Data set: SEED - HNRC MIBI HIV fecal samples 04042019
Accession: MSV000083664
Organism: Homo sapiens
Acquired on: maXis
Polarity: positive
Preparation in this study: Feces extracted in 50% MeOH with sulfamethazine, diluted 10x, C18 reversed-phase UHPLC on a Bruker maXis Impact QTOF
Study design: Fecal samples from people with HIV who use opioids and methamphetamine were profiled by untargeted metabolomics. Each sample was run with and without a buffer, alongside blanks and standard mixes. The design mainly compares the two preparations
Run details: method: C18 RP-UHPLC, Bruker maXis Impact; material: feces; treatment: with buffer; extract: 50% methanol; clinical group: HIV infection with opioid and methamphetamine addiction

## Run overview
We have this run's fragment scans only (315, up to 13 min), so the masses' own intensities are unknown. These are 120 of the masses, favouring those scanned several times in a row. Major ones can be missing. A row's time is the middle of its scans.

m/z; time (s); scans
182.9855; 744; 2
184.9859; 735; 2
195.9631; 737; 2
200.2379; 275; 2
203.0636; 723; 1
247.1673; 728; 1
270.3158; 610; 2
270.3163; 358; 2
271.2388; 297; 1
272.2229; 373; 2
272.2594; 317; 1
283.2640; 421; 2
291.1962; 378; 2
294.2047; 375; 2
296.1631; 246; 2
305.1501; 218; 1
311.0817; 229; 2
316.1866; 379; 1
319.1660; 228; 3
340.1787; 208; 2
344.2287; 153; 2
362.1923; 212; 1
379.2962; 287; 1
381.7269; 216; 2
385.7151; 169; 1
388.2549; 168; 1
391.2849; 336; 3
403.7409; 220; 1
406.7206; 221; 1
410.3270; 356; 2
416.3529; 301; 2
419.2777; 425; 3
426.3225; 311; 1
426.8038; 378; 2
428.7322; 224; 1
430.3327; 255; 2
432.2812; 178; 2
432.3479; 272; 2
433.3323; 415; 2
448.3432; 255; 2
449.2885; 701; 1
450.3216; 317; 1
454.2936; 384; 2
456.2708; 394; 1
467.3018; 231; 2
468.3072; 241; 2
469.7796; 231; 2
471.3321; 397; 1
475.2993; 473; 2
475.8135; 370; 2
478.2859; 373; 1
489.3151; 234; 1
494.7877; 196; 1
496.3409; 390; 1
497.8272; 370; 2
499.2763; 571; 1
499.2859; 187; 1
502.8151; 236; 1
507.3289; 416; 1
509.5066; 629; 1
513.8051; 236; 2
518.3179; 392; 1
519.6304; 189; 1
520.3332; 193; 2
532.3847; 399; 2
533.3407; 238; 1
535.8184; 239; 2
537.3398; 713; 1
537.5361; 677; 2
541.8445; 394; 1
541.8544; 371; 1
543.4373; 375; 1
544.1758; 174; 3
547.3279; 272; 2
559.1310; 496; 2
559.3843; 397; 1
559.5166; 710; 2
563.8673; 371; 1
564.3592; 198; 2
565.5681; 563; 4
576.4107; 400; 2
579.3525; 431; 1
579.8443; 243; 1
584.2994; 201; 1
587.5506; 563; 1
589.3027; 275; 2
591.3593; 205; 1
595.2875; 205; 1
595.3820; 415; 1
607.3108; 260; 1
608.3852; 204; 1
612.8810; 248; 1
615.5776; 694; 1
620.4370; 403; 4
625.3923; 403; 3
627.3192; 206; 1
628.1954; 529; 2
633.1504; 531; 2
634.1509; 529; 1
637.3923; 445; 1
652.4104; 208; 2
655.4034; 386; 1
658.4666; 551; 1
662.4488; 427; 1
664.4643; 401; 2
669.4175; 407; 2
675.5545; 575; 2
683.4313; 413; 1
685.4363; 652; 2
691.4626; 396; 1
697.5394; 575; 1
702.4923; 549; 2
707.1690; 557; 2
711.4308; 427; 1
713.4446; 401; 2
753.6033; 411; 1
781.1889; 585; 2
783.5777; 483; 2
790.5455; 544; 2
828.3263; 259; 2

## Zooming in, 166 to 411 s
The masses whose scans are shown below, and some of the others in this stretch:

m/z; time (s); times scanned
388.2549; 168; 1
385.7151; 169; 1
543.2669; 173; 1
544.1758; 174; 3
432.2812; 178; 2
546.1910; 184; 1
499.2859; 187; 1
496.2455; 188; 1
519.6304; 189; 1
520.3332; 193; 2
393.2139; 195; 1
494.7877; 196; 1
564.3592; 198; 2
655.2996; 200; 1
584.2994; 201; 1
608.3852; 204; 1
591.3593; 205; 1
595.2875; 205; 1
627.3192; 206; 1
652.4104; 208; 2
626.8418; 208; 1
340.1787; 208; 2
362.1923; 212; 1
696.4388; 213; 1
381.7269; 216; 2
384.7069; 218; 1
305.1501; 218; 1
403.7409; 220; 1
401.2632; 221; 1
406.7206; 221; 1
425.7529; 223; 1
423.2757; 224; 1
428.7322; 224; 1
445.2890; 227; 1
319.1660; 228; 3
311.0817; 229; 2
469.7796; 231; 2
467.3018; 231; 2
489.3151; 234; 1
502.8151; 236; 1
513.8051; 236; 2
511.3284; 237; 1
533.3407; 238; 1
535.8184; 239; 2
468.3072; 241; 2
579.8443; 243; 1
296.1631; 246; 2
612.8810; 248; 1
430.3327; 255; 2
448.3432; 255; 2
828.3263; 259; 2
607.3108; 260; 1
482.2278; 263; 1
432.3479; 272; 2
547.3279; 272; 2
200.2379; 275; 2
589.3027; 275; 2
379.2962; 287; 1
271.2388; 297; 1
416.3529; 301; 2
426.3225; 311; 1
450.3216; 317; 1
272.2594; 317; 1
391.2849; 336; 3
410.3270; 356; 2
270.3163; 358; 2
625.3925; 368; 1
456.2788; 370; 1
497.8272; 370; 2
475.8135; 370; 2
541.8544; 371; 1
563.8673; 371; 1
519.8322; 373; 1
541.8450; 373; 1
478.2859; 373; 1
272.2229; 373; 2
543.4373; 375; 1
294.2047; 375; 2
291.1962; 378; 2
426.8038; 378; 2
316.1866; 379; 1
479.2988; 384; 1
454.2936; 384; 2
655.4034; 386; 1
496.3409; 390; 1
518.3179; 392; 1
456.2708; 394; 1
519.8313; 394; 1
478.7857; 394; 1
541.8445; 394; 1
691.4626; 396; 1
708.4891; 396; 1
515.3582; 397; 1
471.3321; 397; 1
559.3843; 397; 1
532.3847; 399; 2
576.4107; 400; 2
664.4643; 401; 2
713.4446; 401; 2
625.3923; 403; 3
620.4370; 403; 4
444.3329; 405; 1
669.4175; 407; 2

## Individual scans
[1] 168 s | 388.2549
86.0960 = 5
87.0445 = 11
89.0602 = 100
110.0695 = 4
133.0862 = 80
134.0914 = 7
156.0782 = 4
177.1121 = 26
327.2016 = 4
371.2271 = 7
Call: Likely Octaethylene glycol, OCCOCCOCCOCCOCCOCCOCCOCCO (C16H34O9, [M+NH4]+). Estimated probability 0.87. Class: Organooxygen compounds.
Candidates for C16H34O9 [M+NH4]+, with the chance of each:
- Octaethylene glycol, OCCOCCOCCOCCOCCOCCOCCOCCO, p=0.87
- something else, p=0.13
Peak formulas, by exact mass:
- m/z 371.2271 C16H35O9+ loss of NH3
- m/z 327.2016 C14H31O8+ loss of C2H7NO
- m/z 177.1121 C8H17O4+
- m/z 133.0862 C6H13O3+
- m/z 89.0602 C4H9O2+
- m/z 87.0445 C4H7O2+

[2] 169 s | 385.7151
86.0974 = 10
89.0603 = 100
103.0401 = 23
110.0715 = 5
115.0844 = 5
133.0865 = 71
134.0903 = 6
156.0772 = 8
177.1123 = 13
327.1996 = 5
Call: Low-mass fragments fit 156.0772 C6H10N3O2+, 133.0865 C6H13O3+, 110.0715 C5H8N3+, 89.0603 C4H9O2+, 86.0974 C5H12N+. Often a marker: 133.0865 (polyethylene glycol unit), 89.0603 (polyethylene glycol unit); isomers are possible. No confident formula. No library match.

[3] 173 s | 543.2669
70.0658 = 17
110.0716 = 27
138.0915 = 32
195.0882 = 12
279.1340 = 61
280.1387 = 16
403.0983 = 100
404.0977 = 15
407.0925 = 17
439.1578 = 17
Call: Low-mass fragments fit 110.0716 C5H8N3+, 70.0658 C4H8N+. Often a marker: 110.0716 (histidine immonium), 70.0658 (proline immonium); isomers are possible. No confident formula. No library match.

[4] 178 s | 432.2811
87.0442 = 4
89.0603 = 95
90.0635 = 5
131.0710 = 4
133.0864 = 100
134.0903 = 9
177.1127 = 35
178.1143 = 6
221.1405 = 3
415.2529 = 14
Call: Likely Nonaethylene glycol, OCCOCCOCCOCCOCCOCCOCCOCCOCCO (C18H38O10, [M+NH4]+). Estimated probability 0.87. Class: Organooxygen compounds.
Candidates for C18H38O10 [M+NH4]+, with the chance of each:
- Nonaethylene glycol, OCCOCCOCCOCCOCCOCCOCCOCCOCCO, p=0.87
- something else, p=0.13
Peak formulas, by exact mass:
- m/z 415.2529 C18H39O10+ loss of NH3
- m/z 177.1127 C8H17O4+
- m/z 133.0864 C6H13O3+
- m/z 89.0603 C4H9O2+
- m/z 87.0442 C4H7O2+

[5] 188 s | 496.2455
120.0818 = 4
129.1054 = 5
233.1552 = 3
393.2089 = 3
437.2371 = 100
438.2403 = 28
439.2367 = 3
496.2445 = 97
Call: Tentative composition C27H34N3O6+. This scan alone may not settle the call.

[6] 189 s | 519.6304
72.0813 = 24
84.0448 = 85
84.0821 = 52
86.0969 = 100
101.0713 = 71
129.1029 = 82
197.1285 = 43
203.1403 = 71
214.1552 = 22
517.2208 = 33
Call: Low-mass fragments fit 129.1029 C6H13N2O+, 101.0713 C4H9N2O+, 86.0969 C5H12N+, 84.0448 C4H6NO+, 72.0813 C4H10N+. Often a marker: 86.0969 (leucine or isoleucine immonium), 84.0448 (glutamate or glutamine fragment); isomers are possible. No confident formula. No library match.

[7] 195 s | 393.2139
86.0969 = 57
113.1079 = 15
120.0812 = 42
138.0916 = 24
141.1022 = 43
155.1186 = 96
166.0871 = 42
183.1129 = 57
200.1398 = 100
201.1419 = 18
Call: Likely formula C19H28N4O5 ([M+H]+, ion C19H29N4O5+). Estimated probability 0.97. Class: Polypeptides.
Candidates for C19H28N4O5 [M+H]+, with the chance of each:
- Asn-Ile-Phe, CCC(C)C(NC(=O)C(N)CC(N)=O)C(=O)NC(Cc1ccccc1)C(=O)O, p=0.06
- Asn-Leu-Phe, CC(C)CC(NC(=O)C(N)CC(N)=O)C(=O)NC(Cc1ccccc1)C(=O)O, p=0.05
- something else, p=0.89
Peak formulas, by exact mass:
- m/z 200.1398 C9H18N3O2+
- m/z 183.1129 C9H15N2O2+
- m/z 166.0871 C9H12NO2+
- m/z 155.1186 C8H15N2O+
- m/z 141.1022 C7H13N2O+
- m/z 138.0916 C8H12NO+
- m/z 120.0812 C8H10N+
- m/z 113.1079 C6H13N2+
- m/z 86.0969 C5H12N+

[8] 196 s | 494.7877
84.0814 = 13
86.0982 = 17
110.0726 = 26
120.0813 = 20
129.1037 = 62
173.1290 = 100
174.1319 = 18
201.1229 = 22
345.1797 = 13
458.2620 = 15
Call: Low-mass fragments fit 173.1290 C8H17N2O2+, 120.0813 C8H10N+, 84.0814 C5H10N+. Often a marker: 120.0813 (phenylalanine immonium); isomers are possible. No confident formula. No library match.

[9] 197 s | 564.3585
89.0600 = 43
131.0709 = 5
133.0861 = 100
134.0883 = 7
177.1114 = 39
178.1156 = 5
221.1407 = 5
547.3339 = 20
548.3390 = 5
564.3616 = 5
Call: Likely dodecaethylene glycol, OCCOCCOCCOCCOCCOCCOCCOCCOCCOCCOCCOCCO (C24H50O13, [M+NH4]+). This scan alone may not settle the call. Estimated probability 0.76.
Candidates for C24H50O13 [M+NH4]+, with the chance of each:
- dodecaethylene glycol, OCCOCCOCCOCCOCCOCCOCCOCCOCCOCCOCCOCCO, p=0.76
- COC(COCCOCCOCCOCCOCCOCCOCCOCCOCCOCCO)OC, p=0.07
- OCCOCCOCCOCCOCCOCCCCOCCOCCOCCOCCOCCOO, p=0.05
- something else, p=0.12
Peak formulas, by exact mass:
- m/z 564.3616 precursor
- m/z 547.3339 C24H51O13+ loss of NH3
- m/z 133.0861 C6H13O3+
- m/z 131.0709 C6H11O3+
- m/z 89.0600 C4H9O2+

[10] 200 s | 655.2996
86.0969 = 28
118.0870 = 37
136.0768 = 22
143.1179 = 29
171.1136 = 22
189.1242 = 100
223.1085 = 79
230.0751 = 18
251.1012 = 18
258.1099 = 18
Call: Low-mass fragments fit 171.1136 C8H15N2O2+, 136.0768 C8H10NO+, 118.0870 C5H12NO2+, 86.0969 C5H12N+. Often a marker: 136.0768 (tyrosine immonium), 86.0969 (leucine or isoleucine immonium); isomers are possible. Tentative formulas, best first: C36H44N2NaO8+ 0.08. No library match.

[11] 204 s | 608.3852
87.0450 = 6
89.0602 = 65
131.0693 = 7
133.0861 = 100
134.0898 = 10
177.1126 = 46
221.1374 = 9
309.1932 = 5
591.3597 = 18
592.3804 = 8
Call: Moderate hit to HO-PEG13-OH, OCCOCCOCCOCCOCCOCCOCCOCCOCCOCCOCCOCCOCCO; C26H54O14 as [M+NH4]+. The formula is firmer than the structure.
Peak formulas, by exact mass:
- m/z 177.1126 C8H17O4+
- m/z 133.0861 C6H13O3+
- m/z 89.0602 C4H9O2+
- m/z 87.0450 C4H7O2+

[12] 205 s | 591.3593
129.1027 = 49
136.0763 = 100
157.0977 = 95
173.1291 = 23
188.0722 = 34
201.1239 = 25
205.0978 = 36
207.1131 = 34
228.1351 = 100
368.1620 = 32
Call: Comes out with scan 11, and the two masses fit one molecule, C26H54O14, as [M+NH4]+ there and [M+H]+ here. Without that clue: Low-mass fragments fit 173.1291 C8H17N2O2+, 157.0977 C7H13N2O2+, 136.0763 C8H10NO+, 129.1027 C6H13N2O+. Often a marker: 136.0763 (tyrosine immonium); isomers are possible. No confident formula. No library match.

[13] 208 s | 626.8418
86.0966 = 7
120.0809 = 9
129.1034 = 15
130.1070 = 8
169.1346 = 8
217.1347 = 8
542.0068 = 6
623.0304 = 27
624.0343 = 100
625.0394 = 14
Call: Low-mass fragments fit 169.1346 C9H17N2O+, 129.1034 C6H13N2O+, 120.0809 C8H10N+, 86.0966 C5H12N+. No confident formula. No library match.

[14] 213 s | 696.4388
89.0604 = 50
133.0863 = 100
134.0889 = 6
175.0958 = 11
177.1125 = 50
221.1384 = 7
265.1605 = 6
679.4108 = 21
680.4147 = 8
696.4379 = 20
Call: Likely HO-PEG15-OH, OCCOCCOCCOCCOCCOCCOCCOCCOCCOCCOCCOCCOCCOCCOCCO (C30H62O16, [M+NH4]+). Estimated probability 0.75. Class: Organooxygen compounds.
Candidates for C30H62O16 [M+NH4]+, with the chance of each:
- HO-PEG15-OH, OCCOCCOCCOCCOCCOCCOCCOCCOCCOCCOCCOCCOCCOCCOCCO, p=0.75
- something else, p=0.25
Peak formulas, by exact mass:
- m/z 696.4379 precursor
- m/z 679.4108 C30H63O16+ loss of NH3
- m/z 265.1605 C19H21O+
- m/z 221.1384 C10H21O5+
- m/z 177.1125 C8H17O4+
- m/z 133.0863 C6H13O3+
- m/z 89.0604 C4H9O2+

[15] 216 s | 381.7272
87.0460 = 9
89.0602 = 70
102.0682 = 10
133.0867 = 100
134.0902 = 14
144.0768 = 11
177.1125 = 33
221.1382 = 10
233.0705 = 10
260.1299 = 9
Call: Low-mass fragments fit 144.0768 C5H10N3O2+, 133.0867 C6H13O3+, 89.0602 C4H9O2+. Often a marker: 133.0867 (polyethylene glycol unit), 89.0602 (polyethylene glycol unit); isomers are possible. No confident formula. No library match.

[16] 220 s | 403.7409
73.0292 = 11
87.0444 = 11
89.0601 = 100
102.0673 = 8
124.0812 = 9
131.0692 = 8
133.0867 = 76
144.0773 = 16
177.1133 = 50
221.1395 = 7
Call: Low-mass fragments fit 133.0867 C6H13O3+, 89.0601 C4H9O2+, 87.0444 C4H7O2+, 73.0292 C3H5O2+. Often a marker: 133.0867 (polyethylene glycol unit), 89.0601 (polyethylene glycol unit); isomers are possible. No confident formula. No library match.

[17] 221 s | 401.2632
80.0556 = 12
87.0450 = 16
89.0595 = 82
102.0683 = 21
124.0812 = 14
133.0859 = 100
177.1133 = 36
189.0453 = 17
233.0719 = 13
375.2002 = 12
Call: Low-mass fragments fit 89.0595 C4H9O2+, 87.0450 C4H7O2+. Often a marker: 89.0595 (polyethylene glycol unit); isomers are possible. No confident formula. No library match.

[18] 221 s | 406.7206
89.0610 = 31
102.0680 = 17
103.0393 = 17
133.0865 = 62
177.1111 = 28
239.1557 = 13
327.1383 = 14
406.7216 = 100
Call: Low-mass fragments fit 133.0865 C6H13O3+, 103.0393 C4H7O3+. Often a marker: 133.0865 (polyethylene glycol unit); isomers are possible. No confident formula. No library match.

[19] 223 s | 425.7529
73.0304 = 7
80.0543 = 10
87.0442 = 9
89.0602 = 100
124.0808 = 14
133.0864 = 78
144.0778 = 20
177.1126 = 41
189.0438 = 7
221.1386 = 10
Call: Low-mass fragments fit 133.0864 C6H13O3+, 89.0602 C4H9O2+, 87.0442 C4H7O2+. Often a marker: 133.0864 (polyethylene glycol unit), 89.0602 (polyethylene glycol unit); isomers are possible. No confident formula. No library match.

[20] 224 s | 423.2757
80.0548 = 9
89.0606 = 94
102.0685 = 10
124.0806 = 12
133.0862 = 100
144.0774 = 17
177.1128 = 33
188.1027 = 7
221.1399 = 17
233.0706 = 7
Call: Tentative composition C25H35N4O2+. Another ion of the same compound would help confirm this.

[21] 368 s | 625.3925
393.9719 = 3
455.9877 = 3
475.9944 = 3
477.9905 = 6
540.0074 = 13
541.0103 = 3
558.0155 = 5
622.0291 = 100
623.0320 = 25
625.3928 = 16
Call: Tentative composition C34H57O10+. The call may need more than this one scan. Much of the strong signal is not assigned to this ion.

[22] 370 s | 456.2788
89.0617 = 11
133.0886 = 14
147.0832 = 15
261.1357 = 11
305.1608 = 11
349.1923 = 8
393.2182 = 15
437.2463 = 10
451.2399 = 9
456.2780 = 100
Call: No confident formula. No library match.

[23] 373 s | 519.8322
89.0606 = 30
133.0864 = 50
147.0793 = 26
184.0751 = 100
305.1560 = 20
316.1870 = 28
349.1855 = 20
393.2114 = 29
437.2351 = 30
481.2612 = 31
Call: Low-mass fragments fit 133.0864 C6H13O3+, 89.0606 C4H9O2+. Often a marker: 133.0864 (polyethylene glycol unit), 89.0606 (polyethylene glycol unit); isomers are possible. No confident formula. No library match.

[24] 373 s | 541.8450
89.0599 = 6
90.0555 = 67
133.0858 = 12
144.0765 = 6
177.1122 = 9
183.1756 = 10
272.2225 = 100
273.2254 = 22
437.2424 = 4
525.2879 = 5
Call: Low-mass fragments fit 144.0765 C5H10N3O2+, 90.0555 C3H8NO2+, 89.0599 C4H9O2+. No confident formula. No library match.

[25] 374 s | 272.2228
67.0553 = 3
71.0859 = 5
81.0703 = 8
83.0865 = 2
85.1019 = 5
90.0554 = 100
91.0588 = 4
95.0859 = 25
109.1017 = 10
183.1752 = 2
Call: C15H29NO3, [M+H]+, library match (level 2). SMILES CCCCCCCCCCCC(=O)NC(C)C(=O)O The isomer N-Dodecanoyl-N-methylglycine fits about as well.
Peak formulas, by exact mass:
- m/z 183.1752 C12H23O+ loss of C3H7NO2
- m/z 109.1017 C8H13+
- m/z 95.0859 C7H11+
- m/z 90.0554 C3H8NO2+
- m/z 85.1019 C6H13+
- m/z 83.0865 C6H11+
- m/z 81.0703 C6H9+

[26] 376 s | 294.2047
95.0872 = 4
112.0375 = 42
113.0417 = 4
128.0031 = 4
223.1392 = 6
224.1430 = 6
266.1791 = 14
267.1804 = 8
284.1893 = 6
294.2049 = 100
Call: Elutes with scan 25, and the two masses fit one molecule, C15H29NO3, as [M+H]+ there and [M+Na]+ here. Going by this scan only: Likely N-Dodecanoyl-N-methylglycine, CCCCCCCCCCCC(=O)N(C)CC(=O)O or a close isomer (C15H29NO3, [M+Na]+). Estimated probability 0.84. Class: Carboxylic acids and derivatives.
Peak formulas, by exact mass:
- m/z 294.2049 precursor
- m/z 112.0375 C3H7NNaO2+

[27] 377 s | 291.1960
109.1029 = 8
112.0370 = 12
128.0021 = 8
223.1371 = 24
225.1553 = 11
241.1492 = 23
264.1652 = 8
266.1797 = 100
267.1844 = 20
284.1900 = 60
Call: No confident formula. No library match.

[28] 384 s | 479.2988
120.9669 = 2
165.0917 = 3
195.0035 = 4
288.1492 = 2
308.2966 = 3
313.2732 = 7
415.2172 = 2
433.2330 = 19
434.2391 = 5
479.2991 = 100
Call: The ion is C25H44NaO7+. Another ion of the same compound would help confirm this.

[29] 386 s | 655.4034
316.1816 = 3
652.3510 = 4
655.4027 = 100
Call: The ion is C33H60NaO11+. Another ion of the same compound would help confirm this.

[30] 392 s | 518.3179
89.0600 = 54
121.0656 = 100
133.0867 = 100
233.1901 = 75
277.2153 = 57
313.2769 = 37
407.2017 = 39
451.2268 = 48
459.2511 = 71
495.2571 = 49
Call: Low-mass fragments fit 133.0867 C6H13O3+, 121.0656 C8H9O+, 89.0600 C4H9O2+. Often a marker: 133.0867 (polyethylene glycol unit), 89.0600 (polyethylene glycol unit); isomers are possible. No confident formula. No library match.

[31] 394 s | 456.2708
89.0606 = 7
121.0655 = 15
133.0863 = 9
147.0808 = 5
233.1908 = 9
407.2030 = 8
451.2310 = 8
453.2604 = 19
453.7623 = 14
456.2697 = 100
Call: Low-mass fragments fit 133.0863 C6H13O3+, 121.0655 C8H9O+, 89.0606 C4H9O2+. Often a marker: 133.0863 (polyethylene glycol unit), 89.0606 (polyethylene glycol unit); isomers are possible. No confident formula. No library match.

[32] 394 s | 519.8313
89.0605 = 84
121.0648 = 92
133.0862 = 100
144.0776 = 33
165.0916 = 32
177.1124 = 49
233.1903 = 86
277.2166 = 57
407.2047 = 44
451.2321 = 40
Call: Low-mass fragments fit 133.0862 C6H13O3+, 89.0605 C4H9O2+. Often a marker: 133.0862 (polyethylene glycol unit), 89.0605 (polyethylene glycol unit); isomers are possible. No confident formula. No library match.

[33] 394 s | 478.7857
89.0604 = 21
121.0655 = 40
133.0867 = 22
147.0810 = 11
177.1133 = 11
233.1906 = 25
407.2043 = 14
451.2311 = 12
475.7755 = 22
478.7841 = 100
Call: Low-mass fragments fit 133.0867 C6H13O3+, 121.0655 C8H9O+, 89.0604 C4H9O2+. Often a marker: 133.0867 (polyethylene glycol unit), 89.0604 (polyethylene glycol unit); isomers are possible. No confident formula. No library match.

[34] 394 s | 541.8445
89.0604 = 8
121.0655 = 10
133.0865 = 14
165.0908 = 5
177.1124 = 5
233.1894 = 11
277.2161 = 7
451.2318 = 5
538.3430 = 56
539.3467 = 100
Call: Low-mass fragments fit 133.0865 C6H13O3+, 121.0655 C8H9O+, 89.0604 C4H9O2+. No confident formula. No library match.

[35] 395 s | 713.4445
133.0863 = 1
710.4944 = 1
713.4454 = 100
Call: Tentatively Octoxynol-11, CC(C)(C)CC(C)(C)c1ccc(OCCOCCOCCOCCOCCOCCOCCOCCOCCOCCOCCO)cc1 (C36H66O12, [M+Na]+). This scan alone may not settle the call. Estimated probability 0.51.
Candidates for C36H66O12 [M+Na]+, with the chance of each:
- Octoxynol-11, CC(C)(C)CC(C)(C)c1ccc(OCCOCCOCCOCCOCCOCCOCCOCCOCCOCCOCCO)cc1, p=0.51
- CCCCCCCCc1ccc(OCCOCCOCCOCCOCCOCCOCCOCCOCCOCCOCCO)cc1, p=0.03
- something else, p=0.46
Peak formulas, by exact mass:
- m/z 713.4454 precursor
- m/z 133.0863 C6H13O3+

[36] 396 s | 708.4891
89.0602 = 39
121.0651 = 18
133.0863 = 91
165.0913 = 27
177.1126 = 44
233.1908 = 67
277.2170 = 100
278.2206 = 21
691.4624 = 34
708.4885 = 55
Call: Likely formula C36H66O12 ([M+NH4]+, ion C36H70NO12+). Estimated probability 0.87.
Candidates for C36H66O12 [M+NH4]+, with the chance of each:
- Octoxynol-11, CC(C)(C)CC(C)(C)c1ccc(OCCOCCOCCOCCOCCOCCOCCOCCOCCOCCOCCO)cc1, p=0.44
- CCCCCCCCc1ccc(OCCOCCOCCOCCOCCOCCOCCOCCOCCOCCOCCO)cc1, p=0.20
- something else, p=0.36
Peak formulas, by exact mass:
- m/z 708.4885 precursor
- m/z 691.4624 C36H67O12+ loss of NH3
- m/z 277.2170 C18H29O2+
- m/z 233.1908 C16H25O+
- m/z 177.1126 C8H17O4+
- m/z 165.0913 C10H13O2+
- m/z 133.0863 C6H13O3+
- m/z 121.0651 C8H9O+
- m/z 89.0602 C4H9O2+

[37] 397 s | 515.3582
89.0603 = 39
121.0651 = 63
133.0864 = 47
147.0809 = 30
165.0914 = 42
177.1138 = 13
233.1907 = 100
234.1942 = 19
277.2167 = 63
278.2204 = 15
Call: Tentatively CC(C)(C)CC(C)(C)c1ccc(OCCOCCOCCOCCOCCOCCOCCO)cc1 (C28H50O8, [M+H]+). Estimated probability 0.65. Class: Benzene and substituted derivatives.
Candidates for C28H50O8 [M+H]+, with the chance of each:
- CC(C)(C)CC(C)(C)c1ccc(OCCOCCOCCOCCOCCOCCOCCO)cc1, p=0.65
- CCCCCCCCc1ccc(OCCOCCOCCOCCOCCOCCOCCO)cc1, p=0.03
- something else, p=0.32
Peak formulas, by exact mass:
- m/z 277.2167 C18H29O2+
- m/z 233.1907 C16H25O+
- m/z 165.0914 C10H13O2+
- m/z 147.0809 C10H11O+
- m/z 121.0651 C8H9O+

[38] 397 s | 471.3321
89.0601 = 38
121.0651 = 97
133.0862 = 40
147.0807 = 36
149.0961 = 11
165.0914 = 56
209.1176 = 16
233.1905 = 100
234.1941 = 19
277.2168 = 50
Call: Tentatively CC(C)(C)CC(C)(C)c1ccc(OCCOCCOCCOCCOCCOCCO)cc1 (C26H46O7, [M+H]+). Estimated probability 0.64.
Candidates for C26H46O7 [M+H]+, with the chance of each:
- CC(C)(C)CC(C)(C)c1ccc(OCCOCCOCCOCCOCCOCCO)cc1, p=0.64
- something else, p=0.36
Peak formulas, by exact mass:
- m/z 277.2168 C18H29O2+
- m/z 233.1905 C16H25O+
- m/z 209.1176 C12H17O3+
- m/z 165.0914 C10H13O2+
- m/z 149.0961 C10H13O+
- m/z 147.0807 C10H11O+
- m/z 121.0651 C8H9O+

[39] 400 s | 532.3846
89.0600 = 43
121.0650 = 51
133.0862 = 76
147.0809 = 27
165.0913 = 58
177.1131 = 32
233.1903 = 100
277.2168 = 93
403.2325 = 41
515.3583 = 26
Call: Elutes with scan 37, and together they fit one molecule, C28H50O8, as [M+H]+ there and [M+NH4]+ here. Likely CC(C)(C)CC(C)(C)c1ccc(OCCOCCOCCOCCOCCOCCOCCO)cc1 (C28H50O8, [M+NH4]+). Estimated probability 0.76. Class: Benzene and substituted derivatives.
Candidates for C28H50O8 [M+NH4]+, with the chance of each:
- CC(C)(C)CC(C)(C)c1ccc(OCCOCCOCCOCCOCCOCCOCCO)cc1, p=0.76
- something else, p=0.24
Peak formulas, by exact mass:
- m/z 515.3583 C28H51O8+ loss of NH3
- m/z 403.2325 C20H35O8+
- m/z 277.2168 C18H29O2+
- m/z 233.1903 C16H25O+
- m/z 165.0913 C10H13O2+
- m/z 147.0809 C10H11O+
- m/z 121.0650 C8H9O+

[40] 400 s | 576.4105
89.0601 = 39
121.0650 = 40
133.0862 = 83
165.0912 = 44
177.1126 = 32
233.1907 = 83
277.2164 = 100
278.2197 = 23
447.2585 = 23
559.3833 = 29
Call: Tentatively Anapoe-X-114, CC(C)(C)CC(C)(C)c1ccc(OCCOCCOCCOCCOCCOCCOCCOCCO)cc1 (C30H54O9, [M+NH4]+). Estimated probability 0.59. Class: Benzene and substituted derivatives.
Candidates for C30H54O9 [M+NH4]+, with the chance of each:
- Anapoe-X-114, CC(C)(C)CC(C)(C)c1ccc(OCCOCCOCCOCCOCCOCCOCCOCCO)cc1, p=0.59
- something else, p=0.41
Peak formulas, by exact mass:
- m/z 559.3833 C30H55O9+ loss of NH3
- m/z 447.2585 C22H39O9+
- m/z 277.2164 C18H29O2+
- m/z 233.1907 C16H25O+
- m/z 177.1126 C8H17O4+
- m/z 165.0912 C10H13O2+
- m/z 133.0862 C6H13O3+
- m/z 121.0650 C8H9O+
- m/z 89.0601 C4H9O2+

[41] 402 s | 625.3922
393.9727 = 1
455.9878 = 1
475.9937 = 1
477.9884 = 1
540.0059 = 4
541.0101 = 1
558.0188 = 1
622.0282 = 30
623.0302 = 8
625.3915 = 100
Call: The ion is C32H58NaO10+. Another ion of the same compound would help confirm this.

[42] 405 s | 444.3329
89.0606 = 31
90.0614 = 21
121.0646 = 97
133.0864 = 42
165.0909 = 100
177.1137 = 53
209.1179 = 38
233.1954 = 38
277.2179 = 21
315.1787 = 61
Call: Tentatively CC(C)(C)CC(C)(C)c1ccc(OCCOCCOCCOCCOCCO)cc1 (C24H42O6, [M+NH4]+). Estimated probability 0.68. Class: Benzene and substituted derivatives.
Candidates for C24H42O6 [M+NH4]+, with the chance of each:
- CC(C)(C)CC(C)(C)c1ccc(OCCOCCOCCOCCOCCO)cc1, p=0.68
- CCCCCC(C)(C)c1ccc(OCCOCCOCCOCCOCCO)cc1, p=0.04
- something else, p=0.28
Peak formulas, by exact mass:
- m/z 209.1179 C12H17O3+
- m/z 165.0909 C10H13O2+
- m/z 121.0646 C8H9O+

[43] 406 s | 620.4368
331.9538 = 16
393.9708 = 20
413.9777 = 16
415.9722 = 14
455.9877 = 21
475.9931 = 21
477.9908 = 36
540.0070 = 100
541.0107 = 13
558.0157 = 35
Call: The ion is C32H62NO10+. This scan alone may not settle the call. Much of the strong signal is not assigned to this ion.

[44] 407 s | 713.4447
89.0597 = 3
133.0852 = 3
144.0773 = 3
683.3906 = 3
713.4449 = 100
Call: The ion is C36H66NaO12+. Another ion of the same compound would help confirm this.

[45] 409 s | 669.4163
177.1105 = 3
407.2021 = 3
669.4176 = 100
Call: The ion is C34H62NaO11+. Another ion of the same compound would help confirm this.

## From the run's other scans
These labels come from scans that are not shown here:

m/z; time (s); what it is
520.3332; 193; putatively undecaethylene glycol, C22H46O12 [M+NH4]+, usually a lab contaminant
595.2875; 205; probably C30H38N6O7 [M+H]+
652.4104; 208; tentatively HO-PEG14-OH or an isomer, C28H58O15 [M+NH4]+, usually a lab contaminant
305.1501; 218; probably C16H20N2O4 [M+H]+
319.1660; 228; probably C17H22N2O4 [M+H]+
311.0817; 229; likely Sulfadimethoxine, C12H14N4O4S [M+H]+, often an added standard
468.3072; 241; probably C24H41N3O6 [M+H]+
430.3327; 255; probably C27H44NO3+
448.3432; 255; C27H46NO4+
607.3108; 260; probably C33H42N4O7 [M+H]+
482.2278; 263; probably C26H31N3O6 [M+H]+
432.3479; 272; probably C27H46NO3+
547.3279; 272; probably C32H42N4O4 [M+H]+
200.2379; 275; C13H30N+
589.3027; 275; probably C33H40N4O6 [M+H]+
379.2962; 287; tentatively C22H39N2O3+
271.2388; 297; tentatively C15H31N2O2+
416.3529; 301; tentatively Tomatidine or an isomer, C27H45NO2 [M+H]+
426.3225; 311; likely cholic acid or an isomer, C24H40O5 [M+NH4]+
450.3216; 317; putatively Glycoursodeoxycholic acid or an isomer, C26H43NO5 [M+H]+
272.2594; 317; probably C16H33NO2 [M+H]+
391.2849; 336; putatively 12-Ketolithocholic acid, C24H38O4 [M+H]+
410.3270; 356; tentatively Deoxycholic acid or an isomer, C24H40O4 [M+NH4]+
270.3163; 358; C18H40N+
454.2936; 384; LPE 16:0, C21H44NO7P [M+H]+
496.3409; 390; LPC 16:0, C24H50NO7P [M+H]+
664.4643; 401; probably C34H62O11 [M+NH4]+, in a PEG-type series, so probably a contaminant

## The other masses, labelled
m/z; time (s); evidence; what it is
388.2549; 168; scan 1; likely Octaethylene glycol, C16H34O9 [M+NH4]+, usually a lab contaminant
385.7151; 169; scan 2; unknown
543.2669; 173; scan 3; unknown
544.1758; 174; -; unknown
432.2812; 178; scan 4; likely Nonaethylene glycol, C18H38O10 [M+NH4]+, usually a lab contaminant
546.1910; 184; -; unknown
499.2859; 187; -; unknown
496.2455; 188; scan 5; tentatively C27H34N3O6+
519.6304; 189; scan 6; unknown
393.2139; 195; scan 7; probably C19H28N4O5 [M+H]+
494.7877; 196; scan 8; unknown
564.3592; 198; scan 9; likely dodecaethylene glycol, C24H50O13 [M+NH4]+, usually a lab contaminant
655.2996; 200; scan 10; unknown
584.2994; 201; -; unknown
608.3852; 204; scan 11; tentatively HO-PEG13-OH or an isomer, C26H54O14 [M+NH4]+, usually a lab contaminant
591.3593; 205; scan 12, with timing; probably [M+H]+ of the molecule that gives 608.3852 (tentatively HO-PEG13-OH or an isomer), usually a lab contaminant
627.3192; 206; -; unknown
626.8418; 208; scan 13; unknown
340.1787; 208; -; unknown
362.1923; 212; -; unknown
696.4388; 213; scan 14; likely HO-PEG15-OH, C30H62O16 [M+NH4]+, usually a lab contaminant
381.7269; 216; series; likely an ethoxylated polymer, in a series 44.026 Da apart in neutral mass
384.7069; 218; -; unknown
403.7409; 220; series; likely an ethoxylated polymer, in a series 44.026 Da apart in neutral mass
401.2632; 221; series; likely an ethoxylated polymer, in a series 44.026 Da apart in neutral mass
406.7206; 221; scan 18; unknown
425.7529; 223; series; likely an ethoxylated polymer, in a series 44.026 Da apart in neutral mass
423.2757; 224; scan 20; tentatively C25H35N4O2+
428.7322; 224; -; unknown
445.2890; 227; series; likely an ethoxylated polymer, in a series 44.026 Da apart in neutral mass
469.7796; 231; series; likely an ethoxylated polymer, in a series 44.026 Da apart in neutral mass
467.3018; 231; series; likely an ethoxylated polymer, in a series 44.026 Da apart in neutral mass
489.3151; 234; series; likely an ethoxylated polymer, in a series 44.026 Da apart in neutral mass
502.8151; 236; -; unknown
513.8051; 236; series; likely an ethoxylated polymer, in a series 44.026 Da apart in neutral mass
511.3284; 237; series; likely an ethoxylated polymer, in a series 44.026 Da apart in neutral mass
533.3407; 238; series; likely an ethoxylated polymer, in a series 44.026 Da apart in neutral mass
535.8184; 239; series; likely an ethoxylated polymer, in a series 44.026 Da apart in neutral mass
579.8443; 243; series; likely an ethoxylated polymer, in a series 44.026 Da apart in neutral mass
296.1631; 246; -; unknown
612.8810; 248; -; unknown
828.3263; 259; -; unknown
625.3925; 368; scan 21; tentatively C34H57O10+ (the spectrum may be mixed)
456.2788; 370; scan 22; unknown
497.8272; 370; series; likely an ethoxylated polymer, in a series 44.026 Da apart in neutral mass
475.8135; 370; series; likely an ethoxylated polymer, in a series 44.026 Da apart in neutral mass
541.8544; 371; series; likely an ethoxylated polymer, in a series 44.026 Da apart in neutral mass
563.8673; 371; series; likely an ethoxylated polymer, in a series 44.026 Da apart in neutral mass
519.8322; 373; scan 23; unknown
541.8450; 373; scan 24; unknown
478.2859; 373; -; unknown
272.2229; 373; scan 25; putatively CCCCCCCCCCCC(=O)NC(C)C(=O)O or an isomer, C15H29NO3 [M+H]+
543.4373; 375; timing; probably [2M+H]+ of the molecule that gives 272.2229 (putatively CCCCCCCCCCCC(=O)NC(C)C(=O)O or an isomer)
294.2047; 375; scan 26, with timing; likely N-Dodecanoyl-N-methylglycine or an isomer, C15H29NO3 [M+Na]+, usually a lab contaminant, though it may just be [M+Na]+ of the molecule that gives 272.2229 (putatively CCCCCCCCCCCC(=O)NC(C)C(=O)O or an isomer)
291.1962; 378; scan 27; unknown
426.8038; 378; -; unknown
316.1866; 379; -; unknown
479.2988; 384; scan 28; probably C25H44NaO7+
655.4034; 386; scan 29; probably C33H60NaO11+
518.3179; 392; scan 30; unknown
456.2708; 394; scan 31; unknown
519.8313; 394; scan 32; unknown
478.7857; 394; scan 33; unknown
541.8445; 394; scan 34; unknown
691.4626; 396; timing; probably [M+H]+ of the molecule that gives 708.4891 (C36H66O12), in a PEG-type series, so probably a contaminant
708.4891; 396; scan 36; probably C36H66O12 [M+NH4]+, in a PEG-type series, so probably a contaminant
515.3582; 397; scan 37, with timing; probably [M+H]+ of the molecule that gives 532.3847 (C28H50O8), usually a lab contaminant
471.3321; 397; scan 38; tentatively CC(C)(C)CC(C)(C)c1ccc(OCCOCCOCCOCCOCCOCCO)cc1, C26H46O7 [M+H]+, usually a lab contaminant
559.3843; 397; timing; probably [M+H]+ of the molecule that gives 576.4107 (tentatively Anapoe-X-114), usually a lab contaminant
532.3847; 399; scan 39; likely CC(C)(C)CC(C)(C)c1ccc(OCCOCCOCCOCCOCCOCCOCCO)cc1, C28H50O8 [M+NH4]+, usually a lab contaminant
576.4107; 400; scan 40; tentatively Anapoe-X-114, C30H54O9 [M+NH4]+, usually a lab contaminant
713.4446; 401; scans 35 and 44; tentatively Octoxynol-11, C36H66O12 [M+Na]+, usually a lab contaminant
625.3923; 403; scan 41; probably C32H58NaO10+
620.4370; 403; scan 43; probably C32H62NO10+ (the spectrum may be mixed), in a PEG-type series, so probably a contaminant
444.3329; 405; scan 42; tentatively CC(C)(C)CC(C)(C)c1ccc(OCCOCCOCCOCCOCCO)cc1, C24H42O6 [M+NH4]+, usually a lab contaminant
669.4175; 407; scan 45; probably C34H62NaO11+

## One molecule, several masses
- At 204 s, 2 masses probably come from one molecule, tentatively HO-PEG13-OH or an isomer (C26H54O14), usually a lab contaminant: 608.3852 [M+NH4]+ and 591.3593 [M+H]+.
- At 373 s, 2 masses probably come from one molecule, putatively CCCCCCCCCCCC(=O)NC(C)C(=O)O or an isomer (C15H29NO3): 272.2229 [M+H]+ and 543.4373 [2M+H]+.
- At 396 s, 2 masses probably come from one molecule, C36H66O12, in a PEG-type series, so probably a contaminant: 708.4891 [M+NH4]+ and 691.4626 [M+H]+.
- At 399 s, 2 masses probably come from one molecule, likely CC(C)(C)CC(C)(C)c1ccc(OCCOCCOCCOCCOCCOCCOCCO)cc1 (C28H50O8), usually a lab contaminant: 532.3847 [M+NH4]+ and 515.3582 [M+H]+.
- At 400 s, 2 masses probably come from one molecule, tentatively Anapoe-X-114 (C30H54O9), usually a lab contaminant: 576.4107 [M+NH4]+ and 559.3843 [M+H]+.